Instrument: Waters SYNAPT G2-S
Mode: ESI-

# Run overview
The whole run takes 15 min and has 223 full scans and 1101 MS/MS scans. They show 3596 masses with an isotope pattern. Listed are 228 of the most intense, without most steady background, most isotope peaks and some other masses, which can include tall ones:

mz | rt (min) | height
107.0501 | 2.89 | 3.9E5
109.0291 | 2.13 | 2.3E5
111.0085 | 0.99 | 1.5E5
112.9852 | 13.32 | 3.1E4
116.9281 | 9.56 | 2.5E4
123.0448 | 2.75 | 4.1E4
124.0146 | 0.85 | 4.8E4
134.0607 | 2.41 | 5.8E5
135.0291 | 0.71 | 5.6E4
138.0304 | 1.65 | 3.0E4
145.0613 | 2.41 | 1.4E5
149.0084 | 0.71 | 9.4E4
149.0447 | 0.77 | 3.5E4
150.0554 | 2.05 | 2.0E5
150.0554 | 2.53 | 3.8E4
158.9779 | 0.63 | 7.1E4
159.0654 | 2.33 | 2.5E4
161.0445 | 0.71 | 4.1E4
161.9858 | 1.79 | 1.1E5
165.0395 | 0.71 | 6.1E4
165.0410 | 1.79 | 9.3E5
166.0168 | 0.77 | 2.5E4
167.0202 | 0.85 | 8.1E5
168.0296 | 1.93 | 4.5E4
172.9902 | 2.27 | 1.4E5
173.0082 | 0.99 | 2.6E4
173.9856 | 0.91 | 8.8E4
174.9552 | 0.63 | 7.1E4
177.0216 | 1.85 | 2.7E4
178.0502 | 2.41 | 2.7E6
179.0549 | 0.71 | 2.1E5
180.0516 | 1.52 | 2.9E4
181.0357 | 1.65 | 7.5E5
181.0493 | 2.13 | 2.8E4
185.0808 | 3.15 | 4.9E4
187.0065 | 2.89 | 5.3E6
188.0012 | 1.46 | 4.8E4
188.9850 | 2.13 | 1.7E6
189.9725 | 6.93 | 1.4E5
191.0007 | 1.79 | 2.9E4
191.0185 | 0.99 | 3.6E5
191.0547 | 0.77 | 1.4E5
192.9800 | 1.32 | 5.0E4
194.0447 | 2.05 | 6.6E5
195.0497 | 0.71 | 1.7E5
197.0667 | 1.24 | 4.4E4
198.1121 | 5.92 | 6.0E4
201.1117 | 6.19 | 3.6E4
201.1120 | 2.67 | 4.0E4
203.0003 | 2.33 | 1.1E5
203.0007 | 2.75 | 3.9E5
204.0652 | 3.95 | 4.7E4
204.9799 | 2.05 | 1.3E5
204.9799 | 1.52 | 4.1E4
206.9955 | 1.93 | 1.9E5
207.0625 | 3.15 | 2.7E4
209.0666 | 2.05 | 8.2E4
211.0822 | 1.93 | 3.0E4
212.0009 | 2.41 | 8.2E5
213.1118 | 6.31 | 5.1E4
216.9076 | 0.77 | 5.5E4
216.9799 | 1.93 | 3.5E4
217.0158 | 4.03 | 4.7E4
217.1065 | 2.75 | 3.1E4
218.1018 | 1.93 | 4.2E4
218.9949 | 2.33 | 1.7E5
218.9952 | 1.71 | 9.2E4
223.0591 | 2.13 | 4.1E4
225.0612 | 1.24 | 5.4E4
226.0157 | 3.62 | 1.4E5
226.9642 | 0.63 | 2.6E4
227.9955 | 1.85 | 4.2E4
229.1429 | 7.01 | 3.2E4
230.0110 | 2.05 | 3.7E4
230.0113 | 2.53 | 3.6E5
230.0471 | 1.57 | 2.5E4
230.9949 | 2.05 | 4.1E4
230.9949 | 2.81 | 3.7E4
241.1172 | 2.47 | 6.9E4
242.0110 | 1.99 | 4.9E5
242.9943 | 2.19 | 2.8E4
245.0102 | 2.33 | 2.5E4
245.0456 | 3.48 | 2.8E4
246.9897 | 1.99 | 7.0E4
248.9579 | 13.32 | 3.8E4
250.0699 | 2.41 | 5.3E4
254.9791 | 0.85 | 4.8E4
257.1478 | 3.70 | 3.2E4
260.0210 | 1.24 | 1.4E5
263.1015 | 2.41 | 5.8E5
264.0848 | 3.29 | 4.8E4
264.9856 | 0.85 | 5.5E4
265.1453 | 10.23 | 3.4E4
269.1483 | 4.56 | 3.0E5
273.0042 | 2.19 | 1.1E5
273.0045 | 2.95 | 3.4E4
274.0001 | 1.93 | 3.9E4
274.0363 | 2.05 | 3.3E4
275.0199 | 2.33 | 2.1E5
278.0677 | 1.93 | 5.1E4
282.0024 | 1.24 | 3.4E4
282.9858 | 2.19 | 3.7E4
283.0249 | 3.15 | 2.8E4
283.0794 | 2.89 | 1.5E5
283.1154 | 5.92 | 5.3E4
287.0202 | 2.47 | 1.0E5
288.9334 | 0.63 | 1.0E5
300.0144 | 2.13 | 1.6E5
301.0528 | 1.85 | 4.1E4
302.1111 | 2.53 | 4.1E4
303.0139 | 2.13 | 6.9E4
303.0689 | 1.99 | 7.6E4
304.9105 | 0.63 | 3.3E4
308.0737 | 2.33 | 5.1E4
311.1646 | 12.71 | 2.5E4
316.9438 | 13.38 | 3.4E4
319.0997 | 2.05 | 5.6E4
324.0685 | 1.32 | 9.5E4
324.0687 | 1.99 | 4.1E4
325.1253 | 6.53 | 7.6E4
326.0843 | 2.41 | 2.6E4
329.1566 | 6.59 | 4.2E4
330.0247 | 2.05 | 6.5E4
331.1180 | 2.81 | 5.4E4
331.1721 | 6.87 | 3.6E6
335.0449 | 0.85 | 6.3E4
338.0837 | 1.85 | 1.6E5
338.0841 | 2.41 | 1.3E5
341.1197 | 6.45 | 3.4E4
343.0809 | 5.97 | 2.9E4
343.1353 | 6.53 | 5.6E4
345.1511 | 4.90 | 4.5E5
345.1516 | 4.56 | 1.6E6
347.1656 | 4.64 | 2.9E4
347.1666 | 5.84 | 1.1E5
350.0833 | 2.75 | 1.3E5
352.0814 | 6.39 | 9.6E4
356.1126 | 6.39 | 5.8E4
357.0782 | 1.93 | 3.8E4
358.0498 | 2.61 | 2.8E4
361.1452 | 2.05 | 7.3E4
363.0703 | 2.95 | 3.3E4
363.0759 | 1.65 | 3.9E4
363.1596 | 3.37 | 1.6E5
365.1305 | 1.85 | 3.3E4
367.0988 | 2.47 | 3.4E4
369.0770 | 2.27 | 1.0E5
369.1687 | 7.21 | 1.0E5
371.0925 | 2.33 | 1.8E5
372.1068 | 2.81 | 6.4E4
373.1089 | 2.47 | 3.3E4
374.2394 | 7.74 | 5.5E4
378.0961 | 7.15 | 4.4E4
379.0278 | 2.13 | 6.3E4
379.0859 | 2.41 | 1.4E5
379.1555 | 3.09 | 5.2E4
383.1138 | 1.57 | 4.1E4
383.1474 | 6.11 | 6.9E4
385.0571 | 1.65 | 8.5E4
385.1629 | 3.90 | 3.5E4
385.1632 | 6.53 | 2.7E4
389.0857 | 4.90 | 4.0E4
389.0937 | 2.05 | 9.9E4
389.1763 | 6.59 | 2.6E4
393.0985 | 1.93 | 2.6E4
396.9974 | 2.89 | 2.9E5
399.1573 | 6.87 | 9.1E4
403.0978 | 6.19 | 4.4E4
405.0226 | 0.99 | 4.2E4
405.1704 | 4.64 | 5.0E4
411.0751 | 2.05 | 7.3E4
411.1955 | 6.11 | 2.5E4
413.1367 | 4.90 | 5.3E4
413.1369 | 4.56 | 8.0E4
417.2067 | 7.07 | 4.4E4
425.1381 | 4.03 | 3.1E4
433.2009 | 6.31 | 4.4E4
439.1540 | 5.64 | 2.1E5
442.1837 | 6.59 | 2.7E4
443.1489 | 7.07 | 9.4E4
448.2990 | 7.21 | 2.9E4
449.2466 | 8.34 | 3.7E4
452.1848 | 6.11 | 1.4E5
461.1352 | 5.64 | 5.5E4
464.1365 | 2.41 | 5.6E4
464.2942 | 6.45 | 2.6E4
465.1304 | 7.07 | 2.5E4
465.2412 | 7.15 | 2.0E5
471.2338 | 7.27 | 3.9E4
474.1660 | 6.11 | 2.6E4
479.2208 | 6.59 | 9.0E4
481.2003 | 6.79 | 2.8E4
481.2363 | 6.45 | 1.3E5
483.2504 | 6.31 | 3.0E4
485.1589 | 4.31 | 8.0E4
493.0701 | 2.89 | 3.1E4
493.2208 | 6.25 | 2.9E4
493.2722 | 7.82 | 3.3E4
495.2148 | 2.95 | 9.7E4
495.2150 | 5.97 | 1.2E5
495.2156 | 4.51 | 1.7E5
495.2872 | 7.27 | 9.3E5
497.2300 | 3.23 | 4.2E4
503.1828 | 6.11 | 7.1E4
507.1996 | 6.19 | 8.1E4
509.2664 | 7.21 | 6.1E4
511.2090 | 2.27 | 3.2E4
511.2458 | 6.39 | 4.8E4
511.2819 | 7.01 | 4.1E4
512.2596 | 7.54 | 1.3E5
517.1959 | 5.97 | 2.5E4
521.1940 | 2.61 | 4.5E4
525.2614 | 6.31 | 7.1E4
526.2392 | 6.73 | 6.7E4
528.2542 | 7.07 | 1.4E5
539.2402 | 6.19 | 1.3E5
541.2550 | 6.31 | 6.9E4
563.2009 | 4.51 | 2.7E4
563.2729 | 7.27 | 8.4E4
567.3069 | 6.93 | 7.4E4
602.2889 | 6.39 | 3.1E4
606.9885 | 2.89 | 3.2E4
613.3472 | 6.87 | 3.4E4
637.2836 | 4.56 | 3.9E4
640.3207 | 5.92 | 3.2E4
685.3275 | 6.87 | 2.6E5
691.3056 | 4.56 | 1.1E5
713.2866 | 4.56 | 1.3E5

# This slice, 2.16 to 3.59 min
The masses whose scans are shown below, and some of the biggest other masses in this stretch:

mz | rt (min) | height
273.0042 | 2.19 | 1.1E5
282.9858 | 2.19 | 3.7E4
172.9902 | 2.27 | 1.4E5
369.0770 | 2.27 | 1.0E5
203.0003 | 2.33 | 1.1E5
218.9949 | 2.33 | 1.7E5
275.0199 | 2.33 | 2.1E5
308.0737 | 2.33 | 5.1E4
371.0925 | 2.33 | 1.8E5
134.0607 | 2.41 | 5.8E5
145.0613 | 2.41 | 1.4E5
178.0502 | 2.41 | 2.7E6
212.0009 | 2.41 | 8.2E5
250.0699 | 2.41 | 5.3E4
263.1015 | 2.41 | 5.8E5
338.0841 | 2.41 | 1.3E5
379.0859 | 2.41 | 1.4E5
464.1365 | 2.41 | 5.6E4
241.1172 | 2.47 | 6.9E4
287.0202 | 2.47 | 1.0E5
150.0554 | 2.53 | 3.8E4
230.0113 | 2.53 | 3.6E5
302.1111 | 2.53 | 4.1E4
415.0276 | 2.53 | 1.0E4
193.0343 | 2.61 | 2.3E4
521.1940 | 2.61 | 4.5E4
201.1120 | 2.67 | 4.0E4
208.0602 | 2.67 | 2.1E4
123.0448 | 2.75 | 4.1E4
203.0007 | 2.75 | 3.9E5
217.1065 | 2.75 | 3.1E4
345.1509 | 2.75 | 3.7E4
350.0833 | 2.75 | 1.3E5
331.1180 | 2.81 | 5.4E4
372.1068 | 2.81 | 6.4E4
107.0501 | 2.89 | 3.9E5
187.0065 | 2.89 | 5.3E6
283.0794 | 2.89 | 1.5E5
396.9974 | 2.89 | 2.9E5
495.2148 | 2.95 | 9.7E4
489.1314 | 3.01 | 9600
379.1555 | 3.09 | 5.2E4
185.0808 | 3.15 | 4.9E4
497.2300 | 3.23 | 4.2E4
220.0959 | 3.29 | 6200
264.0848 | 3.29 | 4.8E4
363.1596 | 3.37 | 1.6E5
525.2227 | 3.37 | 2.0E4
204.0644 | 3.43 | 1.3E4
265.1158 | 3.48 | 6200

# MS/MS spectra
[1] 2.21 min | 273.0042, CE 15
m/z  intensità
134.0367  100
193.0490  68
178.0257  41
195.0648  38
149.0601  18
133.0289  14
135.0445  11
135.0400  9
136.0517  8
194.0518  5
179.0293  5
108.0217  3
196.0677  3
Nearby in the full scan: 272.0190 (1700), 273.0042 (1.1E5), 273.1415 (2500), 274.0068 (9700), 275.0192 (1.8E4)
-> Ion C10H9O7S-, likely [M-H]- of C10H10O7S; structure open.

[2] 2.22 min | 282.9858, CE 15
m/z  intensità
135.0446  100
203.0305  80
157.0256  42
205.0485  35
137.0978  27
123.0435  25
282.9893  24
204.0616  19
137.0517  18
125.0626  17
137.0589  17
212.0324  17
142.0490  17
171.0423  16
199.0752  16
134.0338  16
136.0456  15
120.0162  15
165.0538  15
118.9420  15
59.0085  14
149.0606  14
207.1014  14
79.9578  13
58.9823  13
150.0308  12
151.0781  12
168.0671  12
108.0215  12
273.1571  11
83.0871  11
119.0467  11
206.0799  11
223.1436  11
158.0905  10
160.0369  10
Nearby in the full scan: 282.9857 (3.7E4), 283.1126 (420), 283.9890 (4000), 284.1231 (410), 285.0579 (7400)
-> Precursor loses SO3 to 203.0305. Formula: undetermined. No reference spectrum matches.

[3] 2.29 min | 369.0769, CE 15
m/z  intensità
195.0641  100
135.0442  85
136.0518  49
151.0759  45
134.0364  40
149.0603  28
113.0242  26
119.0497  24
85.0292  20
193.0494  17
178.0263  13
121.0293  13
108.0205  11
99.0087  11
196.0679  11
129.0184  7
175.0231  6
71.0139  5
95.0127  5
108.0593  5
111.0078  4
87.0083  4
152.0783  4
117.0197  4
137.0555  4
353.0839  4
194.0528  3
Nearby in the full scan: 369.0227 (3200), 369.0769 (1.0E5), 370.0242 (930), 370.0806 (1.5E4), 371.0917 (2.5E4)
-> Ion formula probably C14H16F3O8-. Another ion of the same compound would help confirm this. Estimated probability 0.63.
Annotated peaks: m/z 71.0139 C3H3O2- | m/z 85.0292 C4H5O2- | m/z 113.0242 C5H5O3- | m/z 119.0497 C8H7O- | m/z 121.0293 C7H5O2- | m/z 129.0184 C5H5O4- | m/z 149.0603 C9H9O2- | m/z 151.0759 C9H11O2- | m/z 175.0231 C4H6F3O4- (C10H10O4 lost) | m/z 193.0494 C8H8F3O2- (C6H8O6 lost)

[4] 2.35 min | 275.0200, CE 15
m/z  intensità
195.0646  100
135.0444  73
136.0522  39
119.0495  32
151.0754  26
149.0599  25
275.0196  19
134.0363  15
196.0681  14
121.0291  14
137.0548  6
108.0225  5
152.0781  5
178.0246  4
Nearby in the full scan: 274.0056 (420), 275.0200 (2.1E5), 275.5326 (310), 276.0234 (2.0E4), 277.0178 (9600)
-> Ion formula C10H11O7S-; adduct and structure open. Estimated probability 1.00.
Annotated peaks: m/z 119.0495 C8H7O- (C2H4O6S lost) | m/z 121.0291 C7H5O2- (C3H6O5S lost) | m/z 135.0444 C8H7O2- (C2H4O5S lost) | m/z 149.0599 C9H9O2- (CH2O5S lost) | m/z 151.0754 C9H11O2- (CO5S lost)

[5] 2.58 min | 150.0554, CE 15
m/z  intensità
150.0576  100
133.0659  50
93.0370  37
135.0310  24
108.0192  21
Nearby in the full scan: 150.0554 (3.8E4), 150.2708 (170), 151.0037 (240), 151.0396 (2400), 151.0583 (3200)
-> Ion formula probably C8H8NO2-. Much of the strong signal is not assigned to this ion.

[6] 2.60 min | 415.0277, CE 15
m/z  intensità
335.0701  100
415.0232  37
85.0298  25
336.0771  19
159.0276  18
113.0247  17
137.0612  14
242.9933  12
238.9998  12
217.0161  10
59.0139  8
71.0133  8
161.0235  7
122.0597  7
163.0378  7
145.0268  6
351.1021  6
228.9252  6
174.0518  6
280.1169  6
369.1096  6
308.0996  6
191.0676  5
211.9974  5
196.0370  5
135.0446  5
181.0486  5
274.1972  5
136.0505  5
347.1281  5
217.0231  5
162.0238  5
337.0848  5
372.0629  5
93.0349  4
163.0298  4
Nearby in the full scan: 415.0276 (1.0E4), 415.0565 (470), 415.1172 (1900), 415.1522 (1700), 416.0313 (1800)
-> Ion formula probably C14H16NaO11S-. Another ion of the same compound would help confirm this.

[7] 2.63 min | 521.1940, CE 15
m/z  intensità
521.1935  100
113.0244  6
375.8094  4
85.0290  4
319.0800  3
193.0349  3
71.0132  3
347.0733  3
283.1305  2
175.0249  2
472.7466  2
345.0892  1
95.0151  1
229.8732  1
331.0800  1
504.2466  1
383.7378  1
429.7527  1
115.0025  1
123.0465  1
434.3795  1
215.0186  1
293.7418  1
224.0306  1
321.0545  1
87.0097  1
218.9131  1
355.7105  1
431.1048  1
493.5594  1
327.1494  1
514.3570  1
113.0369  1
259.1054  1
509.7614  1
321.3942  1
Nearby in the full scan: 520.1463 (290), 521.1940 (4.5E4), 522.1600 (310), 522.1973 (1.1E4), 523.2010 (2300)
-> Formula: undetermined. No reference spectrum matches.

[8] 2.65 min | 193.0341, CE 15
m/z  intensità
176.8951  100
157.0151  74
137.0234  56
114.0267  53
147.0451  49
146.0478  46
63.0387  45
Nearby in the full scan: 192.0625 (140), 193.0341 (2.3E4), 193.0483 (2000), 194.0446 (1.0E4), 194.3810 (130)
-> Ion formula probably C6H9O7-. This scan alone may not settle the call. Much of the strong signal is not assigned to this ion.

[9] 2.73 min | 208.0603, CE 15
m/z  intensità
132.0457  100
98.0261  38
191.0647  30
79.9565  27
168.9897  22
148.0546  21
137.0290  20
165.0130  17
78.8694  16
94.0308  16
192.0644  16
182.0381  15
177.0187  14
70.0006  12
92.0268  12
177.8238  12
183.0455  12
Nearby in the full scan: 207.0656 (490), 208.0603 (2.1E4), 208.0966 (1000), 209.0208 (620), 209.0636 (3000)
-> Ion formula probably C10H10NO4-. This scan alone may not settle the call. Much of the strong signal is not assigned to this ion.

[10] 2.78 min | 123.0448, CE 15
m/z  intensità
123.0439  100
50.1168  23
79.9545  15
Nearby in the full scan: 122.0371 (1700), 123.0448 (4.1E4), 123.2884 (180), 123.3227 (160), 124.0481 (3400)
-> Ion formula C7H7O2-; adduct and structure open. May be an in-source fragment.

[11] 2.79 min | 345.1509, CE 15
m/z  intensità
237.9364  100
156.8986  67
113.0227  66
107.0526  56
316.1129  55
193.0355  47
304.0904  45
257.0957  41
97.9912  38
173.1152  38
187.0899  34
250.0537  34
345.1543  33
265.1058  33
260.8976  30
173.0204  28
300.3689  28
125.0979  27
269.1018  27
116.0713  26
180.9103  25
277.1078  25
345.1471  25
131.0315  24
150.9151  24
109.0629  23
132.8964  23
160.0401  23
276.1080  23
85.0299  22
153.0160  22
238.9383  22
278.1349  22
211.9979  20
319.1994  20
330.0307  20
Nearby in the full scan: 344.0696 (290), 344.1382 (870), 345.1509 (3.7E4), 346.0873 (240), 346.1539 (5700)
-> Formula: undetermined. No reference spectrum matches.

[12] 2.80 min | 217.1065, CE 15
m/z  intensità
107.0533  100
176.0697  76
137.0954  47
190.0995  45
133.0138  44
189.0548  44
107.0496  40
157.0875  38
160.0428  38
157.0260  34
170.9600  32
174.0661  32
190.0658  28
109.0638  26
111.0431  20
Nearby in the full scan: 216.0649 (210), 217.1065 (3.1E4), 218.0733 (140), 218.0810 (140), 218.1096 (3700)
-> Ion formula probably C10H17O5-. This scan alone may not settle the call. Much of the strong signal is not assigned to this ion.

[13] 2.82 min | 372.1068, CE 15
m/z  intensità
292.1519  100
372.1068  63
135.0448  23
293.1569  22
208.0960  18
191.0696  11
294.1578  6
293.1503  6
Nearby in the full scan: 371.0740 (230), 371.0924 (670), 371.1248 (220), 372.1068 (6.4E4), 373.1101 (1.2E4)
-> Precursor loses SO3 to 292.1519. Candidate ion formulas, none certain: C11H22N3O9S- 0.08. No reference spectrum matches.

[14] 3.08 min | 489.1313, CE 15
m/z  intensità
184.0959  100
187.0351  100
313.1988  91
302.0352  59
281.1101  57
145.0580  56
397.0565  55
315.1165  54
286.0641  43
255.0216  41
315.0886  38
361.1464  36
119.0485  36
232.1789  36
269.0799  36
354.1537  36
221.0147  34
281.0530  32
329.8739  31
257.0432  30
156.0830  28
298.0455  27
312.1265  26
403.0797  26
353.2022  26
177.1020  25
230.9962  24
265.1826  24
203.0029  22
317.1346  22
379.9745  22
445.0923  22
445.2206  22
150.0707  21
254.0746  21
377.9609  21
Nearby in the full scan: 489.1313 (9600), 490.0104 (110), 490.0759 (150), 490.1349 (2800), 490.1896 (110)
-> Formula: undetermined. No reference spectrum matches.

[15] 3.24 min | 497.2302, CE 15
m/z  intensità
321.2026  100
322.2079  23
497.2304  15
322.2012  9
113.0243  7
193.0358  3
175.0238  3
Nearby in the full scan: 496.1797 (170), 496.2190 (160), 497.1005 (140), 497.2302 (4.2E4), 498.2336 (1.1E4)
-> Ion formula probably C25H35O10-. The selected precursor is its M+2 isotope peak.

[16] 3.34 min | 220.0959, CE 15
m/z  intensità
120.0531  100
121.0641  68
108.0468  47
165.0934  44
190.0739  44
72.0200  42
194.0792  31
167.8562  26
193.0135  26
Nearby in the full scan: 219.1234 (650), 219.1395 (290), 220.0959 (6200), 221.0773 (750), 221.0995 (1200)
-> Ion formula probably C12H14NO3-. This scan alone may not settle the call. Much of the strong signal is not assigned to this ion.

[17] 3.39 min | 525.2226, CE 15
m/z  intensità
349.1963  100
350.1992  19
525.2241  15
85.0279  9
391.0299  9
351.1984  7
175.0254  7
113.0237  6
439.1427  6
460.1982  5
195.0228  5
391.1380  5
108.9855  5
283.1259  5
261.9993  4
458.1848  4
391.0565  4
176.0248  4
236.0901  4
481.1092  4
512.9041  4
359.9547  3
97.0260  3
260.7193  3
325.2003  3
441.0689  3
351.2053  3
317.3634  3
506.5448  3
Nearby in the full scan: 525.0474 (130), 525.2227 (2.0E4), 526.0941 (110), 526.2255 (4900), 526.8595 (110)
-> Ion formula probably C28H33N2O8-. This scan alone may not settle the call. Estimated probability 0.70.
Annotated peaks: m/z 113.0237 C5H5O3- | m/z 175.0254 C6H7O6- | m/z 283.1259 C20H15N2- | m/z 391.1380 C20H23O8- (C8H10N2 lost) | m/z 460.1982 C24H30NO8- (C4H3N lost) | m/z 525.2241 precursor
Possible structures for C28H34N2O8 [M-H]- (probability): 0.23 CCCCc1ccc(OC2OC(C(=O)O)C(O)C(O)C2O)c(-c2nc3ccc(CCCC)cc3c(=O)[nH]2)c1 | 0.77 none of these

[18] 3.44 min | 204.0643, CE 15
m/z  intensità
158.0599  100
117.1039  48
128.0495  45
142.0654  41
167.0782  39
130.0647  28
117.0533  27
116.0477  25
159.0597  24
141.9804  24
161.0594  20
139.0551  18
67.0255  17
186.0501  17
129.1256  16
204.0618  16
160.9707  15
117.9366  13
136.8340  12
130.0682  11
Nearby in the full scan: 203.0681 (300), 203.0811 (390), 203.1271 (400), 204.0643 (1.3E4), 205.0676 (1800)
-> Precursor loses HNCO to 161.0594, CH2O2 to 158.0599, C2H2O3 to 130.0647. Formula: undetermined. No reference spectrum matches.

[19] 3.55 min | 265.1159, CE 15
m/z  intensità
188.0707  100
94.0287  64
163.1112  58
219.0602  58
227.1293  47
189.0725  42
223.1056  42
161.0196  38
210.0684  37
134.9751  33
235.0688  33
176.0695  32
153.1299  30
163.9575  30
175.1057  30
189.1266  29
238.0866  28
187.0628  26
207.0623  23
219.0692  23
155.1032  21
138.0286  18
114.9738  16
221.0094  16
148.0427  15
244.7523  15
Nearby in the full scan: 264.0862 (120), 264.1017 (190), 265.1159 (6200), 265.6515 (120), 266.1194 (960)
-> Precursor loses C2H2O to 223.1056. Formula: undetermined. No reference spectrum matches.

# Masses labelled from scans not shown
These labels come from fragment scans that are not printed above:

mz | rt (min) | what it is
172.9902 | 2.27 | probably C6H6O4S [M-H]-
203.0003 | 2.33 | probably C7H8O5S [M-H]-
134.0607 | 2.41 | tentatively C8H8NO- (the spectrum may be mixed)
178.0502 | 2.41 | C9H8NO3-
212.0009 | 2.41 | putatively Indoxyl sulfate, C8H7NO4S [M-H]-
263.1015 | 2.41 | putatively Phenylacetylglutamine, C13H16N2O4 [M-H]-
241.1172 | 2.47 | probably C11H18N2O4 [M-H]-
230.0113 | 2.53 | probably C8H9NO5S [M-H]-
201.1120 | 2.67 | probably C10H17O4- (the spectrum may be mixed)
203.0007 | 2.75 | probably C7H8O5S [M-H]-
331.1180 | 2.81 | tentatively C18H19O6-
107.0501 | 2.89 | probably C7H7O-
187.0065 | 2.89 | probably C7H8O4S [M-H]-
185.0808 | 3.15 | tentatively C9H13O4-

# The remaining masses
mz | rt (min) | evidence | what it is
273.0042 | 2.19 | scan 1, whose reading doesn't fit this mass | unassigned
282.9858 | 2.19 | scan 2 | unassigned
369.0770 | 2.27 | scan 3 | tentatively C14H16F3O8-
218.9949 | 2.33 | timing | probably [M+HCOO]- of the molecule that gives 172.9902 (C6H6O4S)
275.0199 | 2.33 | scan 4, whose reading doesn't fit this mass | unassigned
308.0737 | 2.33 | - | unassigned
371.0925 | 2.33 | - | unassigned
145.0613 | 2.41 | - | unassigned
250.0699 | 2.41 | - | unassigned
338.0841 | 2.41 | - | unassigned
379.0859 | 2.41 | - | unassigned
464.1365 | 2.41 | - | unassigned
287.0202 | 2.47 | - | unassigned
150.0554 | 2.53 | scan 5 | tentatively C8H8NO2- (the spectrum may be mixed)
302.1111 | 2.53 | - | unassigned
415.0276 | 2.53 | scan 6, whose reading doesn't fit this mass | unassigned
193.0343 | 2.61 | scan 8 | tentatively C6H9O7- (the spectrum may be mixed)
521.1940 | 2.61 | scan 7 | unassigned
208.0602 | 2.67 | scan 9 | tentatively C10H10NO4- (the spectrum may be mixed)
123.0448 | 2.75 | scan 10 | probably C7H7O2-
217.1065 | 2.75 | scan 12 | tentatively C10H17O5- (the spectrum may be mixed)
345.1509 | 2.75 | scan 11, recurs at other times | unassigned (perhaps background, or a peak's tail)
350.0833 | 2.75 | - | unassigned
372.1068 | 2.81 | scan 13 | unassigned
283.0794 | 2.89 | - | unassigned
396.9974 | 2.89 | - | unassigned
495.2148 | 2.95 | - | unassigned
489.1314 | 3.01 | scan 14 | unassigned
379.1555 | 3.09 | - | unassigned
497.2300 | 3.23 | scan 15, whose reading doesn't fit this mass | unassigned
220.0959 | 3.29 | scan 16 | tentatively C12H14NO3- (the spectrum may be mixed)
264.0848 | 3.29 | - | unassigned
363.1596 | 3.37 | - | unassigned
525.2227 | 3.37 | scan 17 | tentatively C28H33N2O8-
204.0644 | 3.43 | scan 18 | unassigned
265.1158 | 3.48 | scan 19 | unassigned

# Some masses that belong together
- At 2.27 min, 2 masses probably come from one molecule, C6H6O4S: 172.9902 [M-H]- and 218.9949 [M+HCOO]-.